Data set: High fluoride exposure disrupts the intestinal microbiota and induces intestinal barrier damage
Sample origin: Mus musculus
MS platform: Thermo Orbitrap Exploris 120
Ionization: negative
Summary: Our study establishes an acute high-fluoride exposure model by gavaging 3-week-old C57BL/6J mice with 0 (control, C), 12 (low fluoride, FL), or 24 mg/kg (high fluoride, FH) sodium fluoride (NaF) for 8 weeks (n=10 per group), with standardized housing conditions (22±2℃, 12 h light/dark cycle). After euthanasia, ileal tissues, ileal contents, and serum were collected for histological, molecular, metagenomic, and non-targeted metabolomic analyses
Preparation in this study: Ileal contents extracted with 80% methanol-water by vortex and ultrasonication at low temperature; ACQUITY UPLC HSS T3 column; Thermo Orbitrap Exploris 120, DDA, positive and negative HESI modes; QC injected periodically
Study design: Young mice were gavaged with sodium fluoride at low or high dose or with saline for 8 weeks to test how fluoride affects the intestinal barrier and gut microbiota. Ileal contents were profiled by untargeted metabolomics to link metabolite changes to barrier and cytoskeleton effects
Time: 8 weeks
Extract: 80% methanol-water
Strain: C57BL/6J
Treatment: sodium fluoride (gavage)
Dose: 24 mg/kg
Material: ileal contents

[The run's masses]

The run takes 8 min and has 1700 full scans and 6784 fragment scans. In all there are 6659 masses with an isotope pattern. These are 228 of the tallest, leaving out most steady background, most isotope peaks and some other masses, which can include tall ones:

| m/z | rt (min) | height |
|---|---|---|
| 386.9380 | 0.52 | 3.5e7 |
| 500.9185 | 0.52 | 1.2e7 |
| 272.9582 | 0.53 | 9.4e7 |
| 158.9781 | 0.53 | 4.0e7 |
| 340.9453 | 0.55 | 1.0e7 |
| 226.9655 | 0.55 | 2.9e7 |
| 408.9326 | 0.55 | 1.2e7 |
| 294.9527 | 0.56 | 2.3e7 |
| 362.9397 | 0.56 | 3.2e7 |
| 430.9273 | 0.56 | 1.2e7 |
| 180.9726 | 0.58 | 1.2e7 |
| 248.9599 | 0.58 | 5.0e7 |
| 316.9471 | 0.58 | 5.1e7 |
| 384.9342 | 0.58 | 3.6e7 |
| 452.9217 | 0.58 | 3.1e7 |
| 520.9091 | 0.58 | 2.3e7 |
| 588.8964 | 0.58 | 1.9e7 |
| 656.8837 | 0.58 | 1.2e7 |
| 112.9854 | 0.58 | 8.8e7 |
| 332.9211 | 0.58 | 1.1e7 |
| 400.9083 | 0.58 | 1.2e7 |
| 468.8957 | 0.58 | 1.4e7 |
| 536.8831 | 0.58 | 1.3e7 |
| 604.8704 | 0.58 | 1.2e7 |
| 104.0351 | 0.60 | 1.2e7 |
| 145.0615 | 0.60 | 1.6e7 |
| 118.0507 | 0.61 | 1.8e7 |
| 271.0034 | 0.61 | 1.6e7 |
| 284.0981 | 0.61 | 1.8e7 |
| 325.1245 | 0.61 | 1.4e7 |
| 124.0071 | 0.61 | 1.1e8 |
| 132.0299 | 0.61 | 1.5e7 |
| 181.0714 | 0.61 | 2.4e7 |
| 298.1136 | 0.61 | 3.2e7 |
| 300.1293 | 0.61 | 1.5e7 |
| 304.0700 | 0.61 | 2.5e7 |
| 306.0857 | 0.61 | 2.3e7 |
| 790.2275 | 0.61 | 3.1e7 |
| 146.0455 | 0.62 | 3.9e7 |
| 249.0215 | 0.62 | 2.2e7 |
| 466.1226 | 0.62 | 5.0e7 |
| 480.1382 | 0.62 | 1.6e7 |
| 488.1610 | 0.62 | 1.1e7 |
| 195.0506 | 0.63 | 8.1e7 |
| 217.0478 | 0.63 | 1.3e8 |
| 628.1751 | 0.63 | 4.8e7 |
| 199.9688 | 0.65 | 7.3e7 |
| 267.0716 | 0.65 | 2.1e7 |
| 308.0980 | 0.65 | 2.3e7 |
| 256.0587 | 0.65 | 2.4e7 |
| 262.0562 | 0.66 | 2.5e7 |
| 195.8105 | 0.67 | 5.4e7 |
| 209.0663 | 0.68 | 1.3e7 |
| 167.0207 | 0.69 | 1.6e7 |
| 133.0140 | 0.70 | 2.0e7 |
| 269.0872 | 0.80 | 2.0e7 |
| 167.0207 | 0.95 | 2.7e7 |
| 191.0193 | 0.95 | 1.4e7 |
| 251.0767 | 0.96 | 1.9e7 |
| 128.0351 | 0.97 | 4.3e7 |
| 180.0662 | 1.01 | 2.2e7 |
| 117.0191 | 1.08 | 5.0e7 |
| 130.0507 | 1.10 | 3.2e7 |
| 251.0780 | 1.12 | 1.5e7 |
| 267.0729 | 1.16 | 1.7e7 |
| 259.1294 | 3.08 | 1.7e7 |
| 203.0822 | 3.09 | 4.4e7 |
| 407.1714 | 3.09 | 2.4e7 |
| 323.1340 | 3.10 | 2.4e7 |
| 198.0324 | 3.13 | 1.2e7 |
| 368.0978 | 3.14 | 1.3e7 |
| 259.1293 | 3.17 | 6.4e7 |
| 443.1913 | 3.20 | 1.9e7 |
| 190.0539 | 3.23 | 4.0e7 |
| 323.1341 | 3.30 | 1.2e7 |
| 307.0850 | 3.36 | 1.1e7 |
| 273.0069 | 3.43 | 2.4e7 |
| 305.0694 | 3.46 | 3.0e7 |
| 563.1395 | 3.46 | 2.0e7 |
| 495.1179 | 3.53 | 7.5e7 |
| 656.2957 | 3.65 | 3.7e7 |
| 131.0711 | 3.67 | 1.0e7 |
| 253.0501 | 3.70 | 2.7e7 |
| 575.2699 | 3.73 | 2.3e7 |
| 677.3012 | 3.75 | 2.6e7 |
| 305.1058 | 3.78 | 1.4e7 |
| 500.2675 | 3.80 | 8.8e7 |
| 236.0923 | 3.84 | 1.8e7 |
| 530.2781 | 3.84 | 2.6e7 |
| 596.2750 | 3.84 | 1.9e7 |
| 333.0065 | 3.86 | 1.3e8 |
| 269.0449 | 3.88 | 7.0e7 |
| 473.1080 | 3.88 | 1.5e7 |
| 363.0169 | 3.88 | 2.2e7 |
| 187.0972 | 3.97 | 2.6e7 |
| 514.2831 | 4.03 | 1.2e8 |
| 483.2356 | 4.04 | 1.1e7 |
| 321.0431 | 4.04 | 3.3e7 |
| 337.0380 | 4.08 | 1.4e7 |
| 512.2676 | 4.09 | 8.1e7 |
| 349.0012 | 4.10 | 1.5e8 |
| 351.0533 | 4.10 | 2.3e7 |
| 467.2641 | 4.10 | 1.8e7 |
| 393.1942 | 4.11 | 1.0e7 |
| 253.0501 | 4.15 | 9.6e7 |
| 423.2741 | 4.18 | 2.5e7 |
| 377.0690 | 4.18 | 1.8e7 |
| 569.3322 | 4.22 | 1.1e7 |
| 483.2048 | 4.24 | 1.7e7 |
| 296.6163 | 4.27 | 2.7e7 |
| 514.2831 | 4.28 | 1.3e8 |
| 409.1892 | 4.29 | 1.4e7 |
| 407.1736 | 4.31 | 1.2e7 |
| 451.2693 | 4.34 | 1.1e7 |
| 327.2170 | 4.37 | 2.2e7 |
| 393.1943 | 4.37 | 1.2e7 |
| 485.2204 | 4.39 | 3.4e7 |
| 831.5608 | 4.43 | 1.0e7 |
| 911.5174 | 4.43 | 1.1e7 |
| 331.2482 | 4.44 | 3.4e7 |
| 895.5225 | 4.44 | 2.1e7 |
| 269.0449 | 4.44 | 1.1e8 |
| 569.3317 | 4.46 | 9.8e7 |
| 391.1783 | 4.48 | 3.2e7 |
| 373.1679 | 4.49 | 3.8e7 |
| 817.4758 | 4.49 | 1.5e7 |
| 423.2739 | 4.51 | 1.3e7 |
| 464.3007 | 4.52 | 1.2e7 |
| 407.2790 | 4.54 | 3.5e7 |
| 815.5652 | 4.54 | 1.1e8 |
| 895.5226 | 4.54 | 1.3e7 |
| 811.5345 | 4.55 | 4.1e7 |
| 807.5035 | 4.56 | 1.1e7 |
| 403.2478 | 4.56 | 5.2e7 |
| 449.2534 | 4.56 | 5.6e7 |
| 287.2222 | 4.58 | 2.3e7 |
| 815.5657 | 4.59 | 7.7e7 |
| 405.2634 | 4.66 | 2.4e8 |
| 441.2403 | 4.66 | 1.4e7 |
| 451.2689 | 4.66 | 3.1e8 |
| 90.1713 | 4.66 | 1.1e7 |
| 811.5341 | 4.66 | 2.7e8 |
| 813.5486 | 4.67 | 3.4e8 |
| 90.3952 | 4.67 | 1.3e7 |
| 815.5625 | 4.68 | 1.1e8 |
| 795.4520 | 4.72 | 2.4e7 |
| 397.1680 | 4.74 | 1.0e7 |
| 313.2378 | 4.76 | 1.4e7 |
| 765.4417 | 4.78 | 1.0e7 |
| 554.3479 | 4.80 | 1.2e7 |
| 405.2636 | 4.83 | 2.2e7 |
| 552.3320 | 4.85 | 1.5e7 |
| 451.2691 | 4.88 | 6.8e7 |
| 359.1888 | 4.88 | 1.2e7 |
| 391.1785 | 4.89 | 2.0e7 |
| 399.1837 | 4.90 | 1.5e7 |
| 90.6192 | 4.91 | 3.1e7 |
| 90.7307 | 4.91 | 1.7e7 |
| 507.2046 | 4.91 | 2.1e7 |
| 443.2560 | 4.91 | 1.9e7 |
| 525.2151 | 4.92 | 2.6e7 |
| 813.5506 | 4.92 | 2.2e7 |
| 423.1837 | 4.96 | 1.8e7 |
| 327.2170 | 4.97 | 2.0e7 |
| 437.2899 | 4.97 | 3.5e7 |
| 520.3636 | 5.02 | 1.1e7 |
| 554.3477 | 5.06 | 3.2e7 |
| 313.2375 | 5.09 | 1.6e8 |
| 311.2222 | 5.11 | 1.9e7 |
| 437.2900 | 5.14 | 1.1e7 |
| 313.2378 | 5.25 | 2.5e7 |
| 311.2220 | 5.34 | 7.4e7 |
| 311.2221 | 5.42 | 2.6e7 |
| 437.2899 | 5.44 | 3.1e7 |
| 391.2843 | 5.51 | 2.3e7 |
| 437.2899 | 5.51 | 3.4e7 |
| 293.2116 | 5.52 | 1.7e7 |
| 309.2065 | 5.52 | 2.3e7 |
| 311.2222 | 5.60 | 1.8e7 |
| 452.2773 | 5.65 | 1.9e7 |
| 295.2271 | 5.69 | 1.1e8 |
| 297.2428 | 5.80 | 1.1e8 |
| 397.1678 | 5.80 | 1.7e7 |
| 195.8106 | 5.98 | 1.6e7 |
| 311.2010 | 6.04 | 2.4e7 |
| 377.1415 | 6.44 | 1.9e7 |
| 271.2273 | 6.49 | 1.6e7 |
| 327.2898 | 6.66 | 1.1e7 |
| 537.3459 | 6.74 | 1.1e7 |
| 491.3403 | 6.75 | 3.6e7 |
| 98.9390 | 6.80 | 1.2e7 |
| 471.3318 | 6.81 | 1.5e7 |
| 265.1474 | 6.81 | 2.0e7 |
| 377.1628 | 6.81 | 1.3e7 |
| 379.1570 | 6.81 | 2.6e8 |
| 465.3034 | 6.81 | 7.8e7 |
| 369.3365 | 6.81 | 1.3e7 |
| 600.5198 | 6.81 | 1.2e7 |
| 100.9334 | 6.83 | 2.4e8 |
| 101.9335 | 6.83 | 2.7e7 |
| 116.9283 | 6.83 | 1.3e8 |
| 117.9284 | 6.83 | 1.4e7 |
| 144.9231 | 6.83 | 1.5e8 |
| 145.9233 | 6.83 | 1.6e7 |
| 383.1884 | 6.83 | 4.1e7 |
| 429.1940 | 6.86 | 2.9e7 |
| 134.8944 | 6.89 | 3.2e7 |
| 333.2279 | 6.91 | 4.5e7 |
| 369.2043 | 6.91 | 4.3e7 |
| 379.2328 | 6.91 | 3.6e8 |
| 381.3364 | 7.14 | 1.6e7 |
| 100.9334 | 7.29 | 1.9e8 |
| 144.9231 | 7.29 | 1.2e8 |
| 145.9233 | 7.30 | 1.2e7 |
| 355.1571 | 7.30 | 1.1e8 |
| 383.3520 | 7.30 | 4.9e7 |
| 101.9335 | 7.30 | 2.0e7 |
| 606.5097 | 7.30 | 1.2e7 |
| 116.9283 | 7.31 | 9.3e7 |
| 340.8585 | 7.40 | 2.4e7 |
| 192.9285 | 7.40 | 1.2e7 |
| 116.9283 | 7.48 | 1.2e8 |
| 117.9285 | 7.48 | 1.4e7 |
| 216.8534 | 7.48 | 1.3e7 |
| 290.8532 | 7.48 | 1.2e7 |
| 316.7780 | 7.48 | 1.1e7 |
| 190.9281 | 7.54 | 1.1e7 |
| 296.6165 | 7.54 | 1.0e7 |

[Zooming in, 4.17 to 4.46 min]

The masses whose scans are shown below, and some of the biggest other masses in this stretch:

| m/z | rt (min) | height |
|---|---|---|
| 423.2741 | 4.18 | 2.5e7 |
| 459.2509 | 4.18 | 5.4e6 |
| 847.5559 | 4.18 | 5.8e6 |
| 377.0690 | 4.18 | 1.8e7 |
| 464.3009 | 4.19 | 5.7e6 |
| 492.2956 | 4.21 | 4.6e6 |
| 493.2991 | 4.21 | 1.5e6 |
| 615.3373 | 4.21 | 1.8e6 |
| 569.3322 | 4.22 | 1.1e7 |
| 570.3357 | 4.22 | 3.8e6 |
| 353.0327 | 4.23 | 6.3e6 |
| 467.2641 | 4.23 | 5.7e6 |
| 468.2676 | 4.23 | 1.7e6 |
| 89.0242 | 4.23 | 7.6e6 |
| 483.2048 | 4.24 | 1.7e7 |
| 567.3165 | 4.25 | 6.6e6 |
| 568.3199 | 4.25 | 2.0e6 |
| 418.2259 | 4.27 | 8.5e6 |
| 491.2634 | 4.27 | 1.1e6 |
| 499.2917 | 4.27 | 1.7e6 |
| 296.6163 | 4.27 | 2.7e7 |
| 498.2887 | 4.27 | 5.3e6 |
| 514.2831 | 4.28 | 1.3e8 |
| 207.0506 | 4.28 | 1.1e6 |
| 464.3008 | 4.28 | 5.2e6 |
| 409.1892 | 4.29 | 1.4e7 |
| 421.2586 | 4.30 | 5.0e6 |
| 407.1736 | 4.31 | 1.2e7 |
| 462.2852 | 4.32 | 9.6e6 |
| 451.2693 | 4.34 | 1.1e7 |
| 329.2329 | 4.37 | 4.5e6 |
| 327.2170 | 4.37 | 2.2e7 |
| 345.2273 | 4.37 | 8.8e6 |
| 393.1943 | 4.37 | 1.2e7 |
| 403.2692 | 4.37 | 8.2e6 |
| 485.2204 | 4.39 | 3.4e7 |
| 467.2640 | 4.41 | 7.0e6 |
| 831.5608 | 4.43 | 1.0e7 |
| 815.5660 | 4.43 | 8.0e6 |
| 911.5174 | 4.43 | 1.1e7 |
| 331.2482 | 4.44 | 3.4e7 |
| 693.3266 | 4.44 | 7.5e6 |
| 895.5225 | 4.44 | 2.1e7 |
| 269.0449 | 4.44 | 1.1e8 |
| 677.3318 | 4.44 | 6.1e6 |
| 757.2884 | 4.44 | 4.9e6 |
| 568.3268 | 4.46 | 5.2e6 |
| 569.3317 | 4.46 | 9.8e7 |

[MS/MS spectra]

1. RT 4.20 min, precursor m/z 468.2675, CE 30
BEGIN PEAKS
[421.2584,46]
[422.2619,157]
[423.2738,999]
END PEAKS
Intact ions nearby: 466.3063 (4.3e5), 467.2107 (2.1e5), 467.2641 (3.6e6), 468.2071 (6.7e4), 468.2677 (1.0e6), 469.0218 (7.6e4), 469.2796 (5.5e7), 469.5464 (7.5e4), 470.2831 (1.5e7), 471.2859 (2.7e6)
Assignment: Composition C25H39O8-; not identified further. Likely class: Steroids and steroid derivatives. What was isolated is the M+1 isotope of that ion.

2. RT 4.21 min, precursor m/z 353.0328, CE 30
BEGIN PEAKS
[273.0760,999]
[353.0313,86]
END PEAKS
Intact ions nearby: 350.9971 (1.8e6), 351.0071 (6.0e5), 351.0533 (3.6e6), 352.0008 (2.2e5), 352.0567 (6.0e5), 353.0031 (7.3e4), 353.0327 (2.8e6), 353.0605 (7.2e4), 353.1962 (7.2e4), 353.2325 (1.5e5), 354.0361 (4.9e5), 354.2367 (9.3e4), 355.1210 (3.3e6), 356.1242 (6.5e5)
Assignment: Likely formula C15H14O8S ([M-H]-, ion C15H13O8S-).
Fragment ions: 273.0760 = C15H13O5- (loss of SO3); 353.0313 = C15H13O8S- (precursor)

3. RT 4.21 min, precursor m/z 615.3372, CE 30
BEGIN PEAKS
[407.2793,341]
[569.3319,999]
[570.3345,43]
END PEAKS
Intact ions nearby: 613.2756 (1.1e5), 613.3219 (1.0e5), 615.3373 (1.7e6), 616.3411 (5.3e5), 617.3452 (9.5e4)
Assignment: Composition C31H51O12-; not identified further. Likely class: Steroids and steroid derivatives.
Fragment ions: 407.2793 = C24H39O5-; 569.3319 = C30H49O10- (loss of CH2O2)

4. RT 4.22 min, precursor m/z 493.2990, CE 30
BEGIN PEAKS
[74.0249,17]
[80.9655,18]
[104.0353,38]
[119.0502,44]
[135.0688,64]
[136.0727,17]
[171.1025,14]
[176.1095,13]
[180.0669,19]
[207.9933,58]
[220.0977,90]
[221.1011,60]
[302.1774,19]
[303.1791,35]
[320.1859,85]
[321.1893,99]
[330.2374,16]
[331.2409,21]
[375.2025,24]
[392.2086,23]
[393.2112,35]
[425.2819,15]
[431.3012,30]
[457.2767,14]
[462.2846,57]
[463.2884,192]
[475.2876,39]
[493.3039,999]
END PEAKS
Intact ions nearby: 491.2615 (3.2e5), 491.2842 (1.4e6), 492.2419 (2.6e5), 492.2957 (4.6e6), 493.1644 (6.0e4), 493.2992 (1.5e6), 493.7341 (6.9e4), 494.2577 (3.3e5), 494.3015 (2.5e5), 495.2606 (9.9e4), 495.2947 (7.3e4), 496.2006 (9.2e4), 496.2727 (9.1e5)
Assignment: Composition C27H42NO7-; not identified further. What was isolated is the M+1 isotope of that ion.

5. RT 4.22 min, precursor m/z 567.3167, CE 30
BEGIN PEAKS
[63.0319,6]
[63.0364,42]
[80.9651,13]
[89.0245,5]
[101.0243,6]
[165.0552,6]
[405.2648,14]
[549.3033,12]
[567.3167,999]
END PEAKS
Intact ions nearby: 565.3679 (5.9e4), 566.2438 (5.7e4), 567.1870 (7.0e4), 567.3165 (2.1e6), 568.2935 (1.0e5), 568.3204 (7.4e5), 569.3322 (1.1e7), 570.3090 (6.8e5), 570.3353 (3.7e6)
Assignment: Best ion formula, uncertain: C30H47O10-. This scan alone may not settle the call.

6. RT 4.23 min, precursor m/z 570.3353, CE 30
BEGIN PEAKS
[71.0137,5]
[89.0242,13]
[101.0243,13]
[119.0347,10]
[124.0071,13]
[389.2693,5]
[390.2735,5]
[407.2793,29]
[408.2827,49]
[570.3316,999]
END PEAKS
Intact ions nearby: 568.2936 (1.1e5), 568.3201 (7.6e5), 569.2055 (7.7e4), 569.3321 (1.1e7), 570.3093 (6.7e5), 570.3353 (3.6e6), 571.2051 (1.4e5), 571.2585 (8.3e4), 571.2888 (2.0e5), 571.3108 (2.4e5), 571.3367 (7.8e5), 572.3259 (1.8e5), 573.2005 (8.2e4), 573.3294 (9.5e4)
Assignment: Best ion formula, uncertain: C30H49O10-. What was isolated is the M+1 isotope of that ion.

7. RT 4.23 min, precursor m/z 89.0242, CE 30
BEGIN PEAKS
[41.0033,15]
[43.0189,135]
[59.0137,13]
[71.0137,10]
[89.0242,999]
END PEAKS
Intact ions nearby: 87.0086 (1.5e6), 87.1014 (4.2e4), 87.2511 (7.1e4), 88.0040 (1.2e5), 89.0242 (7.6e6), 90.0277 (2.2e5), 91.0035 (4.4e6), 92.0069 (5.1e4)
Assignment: Composition C3H5O3-; not identified further. May be an in-source fragment.
Fragment ions: 41.0033 = C2HO- (loss of CH4O2); 43.0189 = C2H3O- (loss of CH2O2); 59.0137 = C2H3O2- (loss of CH2O); 71.0137 = C3H3O2- (loss of H2O); 89.0242 = C3H5O3- (precursor)

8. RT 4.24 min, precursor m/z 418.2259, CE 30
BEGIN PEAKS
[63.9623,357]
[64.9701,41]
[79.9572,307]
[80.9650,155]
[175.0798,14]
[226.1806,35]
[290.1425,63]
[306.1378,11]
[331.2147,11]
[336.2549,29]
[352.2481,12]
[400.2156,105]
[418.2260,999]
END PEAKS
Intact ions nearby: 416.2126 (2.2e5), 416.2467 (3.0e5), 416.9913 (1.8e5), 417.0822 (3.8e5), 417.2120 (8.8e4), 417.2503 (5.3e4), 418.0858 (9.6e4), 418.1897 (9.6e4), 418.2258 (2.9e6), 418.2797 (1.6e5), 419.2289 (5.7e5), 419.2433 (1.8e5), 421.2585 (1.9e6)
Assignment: Likely formula C20H37NO6S ([M-H]-, ion C20H36NO6S-).
Fragment ions: 64.9701 = HO2S-; 80.9650 = HO3S-; 226.1806 = C13H24NO2-; 290.1425 = C13H24NO4S-; 400.2156 = C20H34NO5S- (loss of H2O); 418.2260 = C20H36NO6S- (precursor)

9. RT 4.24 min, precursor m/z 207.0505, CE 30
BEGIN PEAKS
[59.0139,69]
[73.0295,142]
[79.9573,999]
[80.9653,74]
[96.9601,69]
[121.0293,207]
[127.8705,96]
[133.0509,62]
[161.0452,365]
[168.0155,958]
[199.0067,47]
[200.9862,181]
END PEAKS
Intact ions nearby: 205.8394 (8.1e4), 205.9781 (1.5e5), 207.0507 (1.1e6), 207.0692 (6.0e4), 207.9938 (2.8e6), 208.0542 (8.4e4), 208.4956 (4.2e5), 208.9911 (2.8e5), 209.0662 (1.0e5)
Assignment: Composition C7H11O7-; not identified further. Much of the strong signal is not assigned to this ion.

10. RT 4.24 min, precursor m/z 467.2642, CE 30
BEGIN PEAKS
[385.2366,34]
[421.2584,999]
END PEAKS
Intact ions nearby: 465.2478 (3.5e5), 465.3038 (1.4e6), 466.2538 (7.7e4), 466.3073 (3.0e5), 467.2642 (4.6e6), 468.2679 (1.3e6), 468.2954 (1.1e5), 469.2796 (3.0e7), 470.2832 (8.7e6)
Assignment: Composition C25H39O8-; not identified further. Likely class: Steroids and steroid derivatives.
Fragment ions: 421.2584 = C24H37O6- (loss of CH2O2)

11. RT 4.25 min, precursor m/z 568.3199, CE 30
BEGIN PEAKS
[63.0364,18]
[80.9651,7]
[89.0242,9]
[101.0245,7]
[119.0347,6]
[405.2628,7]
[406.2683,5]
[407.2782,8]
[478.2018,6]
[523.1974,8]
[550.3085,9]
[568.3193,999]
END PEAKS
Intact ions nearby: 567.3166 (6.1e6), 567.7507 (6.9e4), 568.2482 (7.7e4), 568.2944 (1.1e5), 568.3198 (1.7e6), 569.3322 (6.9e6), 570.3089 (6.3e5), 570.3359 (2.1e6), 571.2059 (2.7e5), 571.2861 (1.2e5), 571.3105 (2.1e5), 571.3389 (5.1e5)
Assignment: Best ion formula, uncertain: C30H47O10-. What was isolated is the M+1 isotope of that ion.

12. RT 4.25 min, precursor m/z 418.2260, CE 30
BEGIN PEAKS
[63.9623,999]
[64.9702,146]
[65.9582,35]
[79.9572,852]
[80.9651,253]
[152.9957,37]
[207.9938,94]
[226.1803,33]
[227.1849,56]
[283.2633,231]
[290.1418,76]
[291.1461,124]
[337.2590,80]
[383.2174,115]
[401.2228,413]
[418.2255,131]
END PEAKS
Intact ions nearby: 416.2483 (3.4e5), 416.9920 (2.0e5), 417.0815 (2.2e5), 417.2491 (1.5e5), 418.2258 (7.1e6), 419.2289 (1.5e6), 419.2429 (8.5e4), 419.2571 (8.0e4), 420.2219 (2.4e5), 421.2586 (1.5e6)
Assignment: Likely formula C20H37NO6S ([M-H]-, ion C20H36NO6S-).
Fragment ions: 64.9702 = HO2S-; 80.9651 = HO3S-; 283.2633 = C18H35O2-; 290.1418 = C13H24NO4S-; 401.2228 = C20H35NO5S-•; 418.2255 = C20H36NO6S- (precursor)

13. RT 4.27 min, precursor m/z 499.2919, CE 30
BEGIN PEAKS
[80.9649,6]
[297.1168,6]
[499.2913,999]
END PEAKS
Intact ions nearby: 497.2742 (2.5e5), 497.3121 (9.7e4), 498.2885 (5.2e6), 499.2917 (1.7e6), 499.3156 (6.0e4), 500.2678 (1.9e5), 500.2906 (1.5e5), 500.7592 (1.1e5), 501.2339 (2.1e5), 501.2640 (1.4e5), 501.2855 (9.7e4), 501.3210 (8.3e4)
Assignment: Composition C26H44NO6S-; not identified further. What was isolated is the M+1 isotope of that ion.

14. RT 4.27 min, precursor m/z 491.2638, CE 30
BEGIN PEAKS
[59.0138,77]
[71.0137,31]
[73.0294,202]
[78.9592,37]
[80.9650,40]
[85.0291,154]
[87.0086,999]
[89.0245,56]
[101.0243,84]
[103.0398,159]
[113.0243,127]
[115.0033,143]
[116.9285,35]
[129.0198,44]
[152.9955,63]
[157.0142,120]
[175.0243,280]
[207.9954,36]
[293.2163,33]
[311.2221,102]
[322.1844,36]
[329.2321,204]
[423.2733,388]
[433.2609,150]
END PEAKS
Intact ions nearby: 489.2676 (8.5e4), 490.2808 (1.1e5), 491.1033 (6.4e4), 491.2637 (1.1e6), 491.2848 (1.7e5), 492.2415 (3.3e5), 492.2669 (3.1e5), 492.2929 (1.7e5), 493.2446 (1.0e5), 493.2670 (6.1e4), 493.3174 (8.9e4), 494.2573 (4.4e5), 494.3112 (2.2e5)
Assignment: Candidate ion formulas, none certain: C27H39O8- 0.89. If right, neutral C27H40O8, [M-H]-. Under C27H39O8-: assigned ions: 329.2321 C18H33O5-, 311.2221 C18H31O4-, 175.0243 C6H7O6-, 157.0142 C6H5O5-, 129.0198 C5H5O4-, 115.0033 C4H3O4-, 113.0243 C5H5O3-, 103.0398 C4H7O3-, 101.0243 C4H5O3-, 89.0245 C3H5O3-, 87.0086 C3H3O3-, 85.0291 C4H5O2-, 73.0294 C3H5O2-, 59.0138 C2H3O2-. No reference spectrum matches.

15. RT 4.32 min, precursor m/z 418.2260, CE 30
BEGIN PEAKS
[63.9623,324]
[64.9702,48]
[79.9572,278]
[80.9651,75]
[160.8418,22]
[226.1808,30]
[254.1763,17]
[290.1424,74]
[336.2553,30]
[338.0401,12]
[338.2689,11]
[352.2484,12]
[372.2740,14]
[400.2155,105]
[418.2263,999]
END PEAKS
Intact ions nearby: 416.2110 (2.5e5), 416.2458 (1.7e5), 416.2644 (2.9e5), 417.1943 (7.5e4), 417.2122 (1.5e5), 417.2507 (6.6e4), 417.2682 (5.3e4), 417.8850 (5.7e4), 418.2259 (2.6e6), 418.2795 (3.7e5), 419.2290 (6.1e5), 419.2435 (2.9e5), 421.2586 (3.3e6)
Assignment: Likely formula C20H37NO6S ([M-H]-, ion C20H36NO6S-).
Fragment ions: 64.9702 = HO2S-; 80.9651 = HO3S-; 226.1808 = C13H24NO2-; 254.1763 = C14H24NO3-; 290.1424 = C13H24NO4S-; 400.2155 = C20H34NO5S- (loss of H2O); 418.2263 = C20H36NO6S- (precursor)

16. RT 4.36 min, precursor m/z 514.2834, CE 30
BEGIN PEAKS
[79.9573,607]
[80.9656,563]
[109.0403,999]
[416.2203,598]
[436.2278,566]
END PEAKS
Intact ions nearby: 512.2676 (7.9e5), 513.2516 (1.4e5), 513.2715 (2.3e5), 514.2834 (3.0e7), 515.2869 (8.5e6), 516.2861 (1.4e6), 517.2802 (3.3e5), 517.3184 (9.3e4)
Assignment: Best ion formula, uncertain: C26H44NO7S-. This scan alone may not settle the call.
Fragment ions: 80.9656 = HO3S-; 436.2278 = C24H36O5S-•
Structure candidates for C26H45NO7S [M-H]-, most likely first: CC(CCC(=O)NCCS(=O)(=O)O)C1CCC2C3(O)CCC4CC(O)CCC4(C)C3CC(O)C12C, p=0.18; CC1CC(O)CC2CC(O)C3C(CC(O)C4(C)C(C(C)CCC(=O)NCCS(=O)(=O)O)CCC34)C12, p=0.03; none of these, p=0.79

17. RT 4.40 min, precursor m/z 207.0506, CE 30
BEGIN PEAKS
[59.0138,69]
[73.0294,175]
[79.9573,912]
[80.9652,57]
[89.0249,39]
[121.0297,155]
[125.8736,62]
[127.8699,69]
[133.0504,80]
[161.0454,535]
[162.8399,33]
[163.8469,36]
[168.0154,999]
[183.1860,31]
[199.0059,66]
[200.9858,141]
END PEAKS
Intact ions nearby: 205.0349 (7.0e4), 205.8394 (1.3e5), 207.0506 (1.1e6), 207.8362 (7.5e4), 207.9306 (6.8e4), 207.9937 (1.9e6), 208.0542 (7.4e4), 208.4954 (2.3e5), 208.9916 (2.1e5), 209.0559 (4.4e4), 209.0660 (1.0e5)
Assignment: Composition C7H11O7-; not identified further. Much of the strong signal is not assigned to this ion.

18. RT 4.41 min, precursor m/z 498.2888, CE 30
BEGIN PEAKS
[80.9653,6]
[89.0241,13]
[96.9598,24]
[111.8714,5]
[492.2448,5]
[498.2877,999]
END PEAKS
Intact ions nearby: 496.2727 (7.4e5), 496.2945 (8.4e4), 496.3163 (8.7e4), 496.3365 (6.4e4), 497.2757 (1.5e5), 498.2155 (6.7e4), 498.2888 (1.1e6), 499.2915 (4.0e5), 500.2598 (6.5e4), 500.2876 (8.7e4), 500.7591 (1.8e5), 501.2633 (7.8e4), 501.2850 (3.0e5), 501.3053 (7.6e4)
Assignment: Best ion formula, uncertain: C26H44NO6S-. This scan alone may not settle the call.
Fragment ions: 80.9653 = HO3S-; 89.0241 = C3H5O3-; 96.9598 = HO4S-; 498.2877 = C26H44NO6S- (precursor)

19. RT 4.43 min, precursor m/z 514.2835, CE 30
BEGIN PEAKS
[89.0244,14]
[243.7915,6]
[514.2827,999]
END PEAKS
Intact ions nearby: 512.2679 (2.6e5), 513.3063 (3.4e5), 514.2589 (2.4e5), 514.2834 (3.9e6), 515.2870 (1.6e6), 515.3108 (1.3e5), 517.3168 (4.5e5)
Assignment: Best ion formula, uncertain: C26H44NO7S-. This scan alone may not settle the call.
Fragment ions: 89.0244 = C3H5O3-; 514.2827 = C26H44NO7S- (precursor)
Structure candidates for C26H45NO7S [M-H]-, most likely first: CC(CCC(=O)NCCS(=O)(=O)O)C1CCC2C3(O)CCC4CC(O)CCC4(C)C3CC(O)C12C, p=0.18; CC1CC(O)CC2CC(O)C3C(CC(O)C4(C)C(C(C)CCC(=O)NCCS(=O)(=O)O)CCC34)C12, p=0.03; none of these, p=0.79

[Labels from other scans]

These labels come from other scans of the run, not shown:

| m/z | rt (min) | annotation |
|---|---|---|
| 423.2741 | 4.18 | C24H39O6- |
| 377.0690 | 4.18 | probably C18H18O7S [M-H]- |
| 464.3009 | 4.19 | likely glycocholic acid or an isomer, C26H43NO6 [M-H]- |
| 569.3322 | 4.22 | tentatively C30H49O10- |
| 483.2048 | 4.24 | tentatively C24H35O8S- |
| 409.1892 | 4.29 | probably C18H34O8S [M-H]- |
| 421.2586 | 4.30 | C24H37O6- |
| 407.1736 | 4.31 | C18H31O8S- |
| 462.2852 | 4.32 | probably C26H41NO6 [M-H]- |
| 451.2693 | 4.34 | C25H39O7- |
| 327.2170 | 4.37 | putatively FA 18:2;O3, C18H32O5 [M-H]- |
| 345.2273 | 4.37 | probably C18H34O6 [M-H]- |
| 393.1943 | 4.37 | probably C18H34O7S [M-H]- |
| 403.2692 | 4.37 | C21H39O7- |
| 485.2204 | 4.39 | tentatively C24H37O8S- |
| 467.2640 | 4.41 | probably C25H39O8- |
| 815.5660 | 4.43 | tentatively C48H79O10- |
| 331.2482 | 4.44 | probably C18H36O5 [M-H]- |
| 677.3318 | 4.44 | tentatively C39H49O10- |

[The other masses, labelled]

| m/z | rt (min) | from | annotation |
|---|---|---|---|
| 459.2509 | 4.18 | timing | probably [M+Cl]- of the molecule that gives 423.2741 (C24H40O6) |
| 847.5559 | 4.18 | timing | probably [2M-H]- of the molecule that gives 423.2741 (C24H40O6) |
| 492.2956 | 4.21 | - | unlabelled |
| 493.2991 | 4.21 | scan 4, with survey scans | probably an isotope peak of 492.2956 |
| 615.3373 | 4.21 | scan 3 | C31H51O12- |
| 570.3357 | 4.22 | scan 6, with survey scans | probably an isotope peak of 569.3322 |
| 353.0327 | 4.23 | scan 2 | probably C15H14O8S [M-H]- |
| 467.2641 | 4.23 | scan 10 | C25H39O8- |
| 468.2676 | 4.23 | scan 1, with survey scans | probably an isotope peak of 467.2641 |
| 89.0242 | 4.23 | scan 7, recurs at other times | C3H5O3- (perhaps background, or a peak's tail) |
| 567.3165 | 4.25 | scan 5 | tentatively C30H47O10- |
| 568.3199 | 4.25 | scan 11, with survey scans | probably an isotope peak of 567.3165 |
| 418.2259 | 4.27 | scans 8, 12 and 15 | probably C20H37NO6S [M-H]- |
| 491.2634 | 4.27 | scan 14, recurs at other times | unlabelled (perhaps background, or a peak's tail) |
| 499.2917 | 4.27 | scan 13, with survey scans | probably an isotope peak of 498.2887 |
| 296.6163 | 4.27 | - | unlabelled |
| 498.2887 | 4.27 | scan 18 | tentatively C26H44NO6S- |
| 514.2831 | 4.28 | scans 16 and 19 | tentatively C26H44NO7S- |
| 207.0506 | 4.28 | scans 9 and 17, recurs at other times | probably C7H11O7- (the spectrum may be mixed) (perhaps background, or a peak's tail) |
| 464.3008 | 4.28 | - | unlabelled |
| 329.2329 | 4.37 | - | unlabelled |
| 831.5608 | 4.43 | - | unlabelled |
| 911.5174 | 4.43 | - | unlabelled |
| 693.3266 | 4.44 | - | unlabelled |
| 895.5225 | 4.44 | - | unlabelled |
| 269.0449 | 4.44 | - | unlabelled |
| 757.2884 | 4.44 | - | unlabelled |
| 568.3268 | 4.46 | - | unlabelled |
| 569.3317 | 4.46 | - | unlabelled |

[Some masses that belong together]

- At 4.18 min, 3 masses probably come from one molecule, C24H40O6: 423.2741 [M-H]-, 459.2509 [M+Cl]- and 847.5559 [2M-H]-.